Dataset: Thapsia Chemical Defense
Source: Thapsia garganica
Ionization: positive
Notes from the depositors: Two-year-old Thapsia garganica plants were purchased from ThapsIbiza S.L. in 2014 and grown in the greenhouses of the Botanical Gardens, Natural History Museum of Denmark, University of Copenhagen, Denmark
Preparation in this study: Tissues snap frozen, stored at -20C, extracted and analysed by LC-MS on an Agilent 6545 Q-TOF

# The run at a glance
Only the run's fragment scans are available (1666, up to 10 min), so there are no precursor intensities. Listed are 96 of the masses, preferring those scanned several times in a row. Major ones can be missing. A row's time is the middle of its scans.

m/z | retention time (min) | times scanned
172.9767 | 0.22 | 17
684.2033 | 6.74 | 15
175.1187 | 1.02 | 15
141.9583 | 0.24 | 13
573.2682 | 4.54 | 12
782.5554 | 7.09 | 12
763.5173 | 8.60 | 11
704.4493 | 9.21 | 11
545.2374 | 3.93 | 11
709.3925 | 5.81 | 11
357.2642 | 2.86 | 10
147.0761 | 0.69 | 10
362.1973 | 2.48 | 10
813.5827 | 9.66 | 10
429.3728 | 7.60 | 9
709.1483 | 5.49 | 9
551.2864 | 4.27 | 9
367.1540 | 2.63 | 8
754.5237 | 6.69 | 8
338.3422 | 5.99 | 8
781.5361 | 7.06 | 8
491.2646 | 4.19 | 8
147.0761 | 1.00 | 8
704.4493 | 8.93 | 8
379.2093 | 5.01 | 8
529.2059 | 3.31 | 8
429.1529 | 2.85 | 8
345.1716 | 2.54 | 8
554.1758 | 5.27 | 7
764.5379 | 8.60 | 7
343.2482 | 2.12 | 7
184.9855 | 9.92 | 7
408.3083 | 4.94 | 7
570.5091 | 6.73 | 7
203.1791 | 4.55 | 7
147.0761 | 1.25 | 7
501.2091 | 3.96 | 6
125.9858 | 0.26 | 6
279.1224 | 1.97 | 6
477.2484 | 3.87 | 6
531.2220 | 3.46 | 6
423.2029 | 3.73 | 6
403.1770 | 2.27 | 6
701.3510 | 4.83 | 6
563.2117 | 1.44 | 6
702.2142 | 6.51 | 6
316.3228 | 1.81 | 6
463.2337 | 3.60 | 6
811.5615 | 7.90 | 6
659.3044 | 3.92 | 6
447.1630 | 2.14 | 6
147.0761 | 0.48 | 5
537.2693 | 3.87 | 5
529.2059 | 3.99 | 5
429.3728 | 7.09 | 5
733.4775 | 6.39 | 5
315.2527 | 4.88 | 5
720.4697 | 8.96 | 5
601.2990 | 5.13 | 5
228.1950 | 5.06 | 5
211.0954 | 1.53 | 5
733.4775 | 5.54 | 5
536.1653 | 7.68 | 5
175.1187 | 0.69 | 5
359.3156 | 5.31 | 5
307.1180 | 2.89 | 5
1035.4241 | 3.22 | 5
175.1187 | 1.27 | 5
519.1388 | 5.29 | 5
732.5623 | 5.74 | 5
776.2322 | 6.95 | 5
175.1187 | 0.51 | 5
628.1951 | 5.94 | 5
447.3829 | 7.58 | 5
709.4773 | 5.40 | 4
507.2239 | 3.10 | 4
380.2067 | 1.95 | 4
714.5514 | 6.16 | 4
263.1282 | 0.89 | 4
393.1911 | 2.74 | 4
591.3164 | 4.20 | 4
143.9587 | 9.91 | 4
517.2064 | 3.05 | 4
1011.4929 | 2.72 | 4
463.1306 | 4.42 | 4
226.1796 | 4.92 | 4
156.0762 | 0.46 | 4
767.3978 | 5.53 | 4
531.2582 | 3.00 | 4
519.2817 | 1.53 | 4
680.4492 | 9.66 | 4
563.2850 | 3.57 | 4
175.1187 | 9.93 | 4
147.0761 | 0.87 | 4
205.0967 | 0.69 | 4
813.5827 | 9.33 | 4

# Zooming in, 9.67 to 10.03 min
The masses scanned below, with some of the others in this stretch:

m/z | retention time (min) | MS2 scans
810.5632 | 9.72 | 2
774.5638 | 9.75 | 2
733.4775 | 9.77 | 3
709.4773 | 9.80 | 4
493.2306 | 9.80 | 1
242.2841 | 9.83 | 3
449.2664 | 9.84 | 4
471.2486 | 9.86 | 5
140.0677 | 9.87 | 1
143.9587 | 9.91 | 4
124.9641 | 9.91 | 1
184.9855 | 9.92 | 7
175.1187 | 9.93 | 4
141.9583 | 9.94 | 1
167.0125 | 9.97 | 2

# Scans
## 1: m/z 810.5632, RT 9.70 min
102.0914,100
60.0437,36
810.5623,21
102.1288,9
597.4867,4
Fragments with one fitting formula: 102.0914 C5H12NO+, 60.0437 C2H6NO+.

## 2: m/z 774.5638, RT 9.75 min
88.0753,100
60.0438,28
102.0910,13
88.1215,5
Likely the lipid PS 36:0 (C42H82NO10P, [M+H-H2O]+). A better scan would help confirm this.
Annotated peaks: 60.0438: C2H6NO+; 88.0753: C4H10NO+; 102.0910: C5H12NO+

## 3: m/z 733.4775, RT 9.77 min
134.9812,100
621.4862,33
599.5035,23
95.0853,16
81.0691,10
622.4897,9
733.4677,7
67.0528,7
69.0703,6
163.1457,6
Likely formula C40H71O8P ([M+Na]+, ion C40H71NaO8P+).
Annotated peaks: 69.0703: C5H9+; 81.0691: C6H9+; 95.0853: C7H11+; 134.9812: CH5NaO4P+; 599.5035: C39H67O4+

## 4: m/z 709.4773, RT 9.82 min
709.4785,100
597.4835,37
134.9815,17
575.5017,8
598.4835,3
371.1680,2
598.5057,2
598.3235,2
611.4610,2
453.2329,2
CCCCCC=CCC=CCCCCCCCC(=O)OC(COC(=O)CCCCCCCCCCCCCCC)COP(=O)(O)OC or a close isomer (C38H71O8P, [M+Na]+). Likely class: Glycerophospholipids.
Annotated peaks: 134.9815: CH5NaO4P+; 709.4785: C38H71NaO8P+ (precursor)
Possible structures for C38H71O8P [M+Na]+ (probability): CCCCCC=CCC=CCCCCCCCC(=O)OC(COC(=O)CCCCCCCCCCCCCCC)COP(=O)(O)OC, p=19%; CCCC=CCC=CCCCCCCCC(=O)OC(COC(=O)CCCCCCCCCCCCCCCCC)COP(=O)(O)OC, p=12%; CCCCCCC=CCC=CCCCCCCCC(=O)OC(COC(=O)CCCCCCCCCCCCCC)COP(=O)(O)OC, p=7%; CCCCCC=CCC=CCCCCCCCCCC(=O)OC(COC(=O)CCCCCCCCCCCCC)COP(=O)(O)OC, p=6%; CCCCCCC=CCC=CCCCCCCCCCC(=O)OC(COC(=O)CCCCCCCCCCCC)COP(=O)(O)OC, p=5%; not listed, p=51%

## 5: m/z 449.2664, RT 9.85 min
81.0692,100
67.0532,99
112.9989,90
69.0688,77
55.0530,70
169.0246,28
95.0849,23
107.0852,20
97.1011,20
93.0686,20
Likely formula C22H41O7P ([M+H]+, ion C22H42O7P+). Likely class: Glycerophospholipids. A better scan would help confirm this.
Annotated peaks: 67.0532: C5H7+; 69.0688: C5H9+; 81.0692: C6H9+; 95.0849: C7H11+; 97.1011: C7H13+; 107.0852: C8H11+; 112.9989: CH6O4P+
Possible structures for C22H41O7P [M+H]+ (probability): CCCCCC=CCC=CCCCCCCCC(=O)OCC(O)COP(=O)(O)OC, p=37%; CCCCCC=CCC=CCCCCCCCC(=O)OC(CO)COP(=O)(O)OC (in silico), p=4%; not listed, p=59%

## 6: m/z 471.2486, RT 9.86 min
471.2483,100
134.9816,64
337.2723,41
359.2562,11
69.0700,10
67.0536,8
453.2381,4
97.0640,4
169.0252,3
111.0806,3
Elutes with scan 5, and together they fit one molecule, C22H41O7P, as [M+H]+ there and [M+Na]+ here. Tentatively CCCCCC=CCC=CCCCCCCCC(=O)OCC(O)COP(=O)(O)OC or a related isomer (C22H41O7P, [M+Na]+). Likely class: Glycerophospholipids.
Annotated peaks: 67.0536: C5H7+; 69.0700: C5H9+; 97.0640: C6H9O+; 134.9816: CH5NaO4P+; 359.2562: C21H36NaO3+; 453.2381: C22H39NaO6P+ (H2O lost); 471.2483: C22H41NaO7P+ (precursor)
Possible structures for C22H41O7P [M+Na]+ (probability): CCCCCC=CCC=CCCCCCCCC(=O)OCC(O)COP(=O)(O)OC, p=24%; CCCCCC=CCC=CCCCCCCCC(=O)OC(CO)COP(=O)(O)OC (in silico), p=6%; not listed, p=70%

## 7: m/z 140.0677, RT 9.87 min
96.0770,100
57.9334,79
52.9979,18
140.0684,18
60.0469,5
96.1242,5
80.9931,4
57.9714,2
Ion formula probably C5H11NNaO2+. A better scan would help confirm this.

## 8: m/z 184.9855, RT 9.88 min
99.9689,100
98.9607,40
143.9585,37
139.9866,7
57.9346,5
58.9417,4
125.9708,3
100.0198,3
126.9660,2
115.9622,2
Reads as inorganic or metal-containing ion.

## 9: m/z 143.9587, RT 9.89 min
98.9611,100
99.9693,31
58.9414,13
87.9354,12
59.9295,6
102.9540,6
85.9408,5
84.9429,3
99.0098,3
Reads as inorganic or metal-containing ion.

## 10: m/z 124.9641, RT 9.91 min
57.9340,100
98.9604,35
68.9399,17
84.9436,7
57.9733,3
Reads as inorganic or metal-containing ion.

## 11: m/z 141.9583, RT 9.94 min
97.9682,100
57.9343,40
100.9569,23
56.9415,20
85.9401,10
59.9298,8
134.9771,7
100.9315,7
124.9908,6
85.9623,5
Reads as inorganic or metal-containing ion.

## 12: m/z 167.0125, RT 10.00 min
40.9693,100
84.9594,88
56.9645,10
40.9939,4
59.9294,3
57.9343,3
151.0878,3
Reads as inorganic or metal-containing ion.

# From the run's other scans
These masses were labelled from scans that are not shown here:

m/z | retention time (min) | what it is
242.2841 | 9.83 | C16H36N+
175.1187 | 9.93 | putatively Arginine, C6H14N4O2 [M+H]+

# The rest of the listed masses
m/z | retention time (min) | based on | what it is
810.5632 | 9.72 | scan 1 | unknown
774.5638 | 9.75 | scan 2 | likely PS 36:0, C42H82NO10P [M+H-H2O]+
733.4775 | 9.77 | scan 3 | probably C40H71O8P [M+Na]+
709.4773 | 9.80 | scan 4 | CCCCCC=CCC=CCCCCCCCC(=O)OC(COC(=O)CCCCCCCCCCCCCCC)COP(=O)(O)OC or an isomer, C38H71O8P [M+Na]+
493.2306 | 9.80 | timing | probably [M+2Na-H]+ of the molecule that gives 471.2486 (tentatively CCCCCC=CCC=CCCCCCCCC(=O)OCC(O)COP(=O)(O)OC or an isomer)
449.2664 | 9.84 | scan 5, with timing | probably [M+H]+ of the molecule that gives 471.2486 (tentatively CCCCCC=CCC=CCCCCCCCC(=O)OCC(O)COP(=O)(O)OC or an isomer)
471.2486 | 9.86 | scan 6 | tentatively CCCCCC=CCC=CCCCCCCCC(=O)OCC(O)COP(=O)(O)OC or an isomer, C22H41O7P [M+Na]+
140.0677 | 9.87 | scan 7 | tentatively C5H11NNaO2+
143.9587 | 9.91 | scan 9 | probably an inorganic or metal-containing ion
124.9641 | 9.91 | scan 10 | probably an inorganic or metal-containing ion
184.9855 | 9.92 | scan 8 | probably an inorganic or metal-containing ion
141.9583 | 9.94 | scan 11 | probably an inorganic or metal-containing ion
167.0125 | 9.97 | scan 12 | probably an inorganic or metal-containing ion

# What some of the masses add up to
- At 9.86 min, 3 masses probably come from one molecule, tentatively CCCCCC=CCC=CCCCCCCCC(=O)OCC(O)COP(=O)(O)OC or an isomer (C22H41O7P): 471.2486 [M+Na]+, 449.2664 [M+H]+ and 493.2306 [M+2Na-H]+.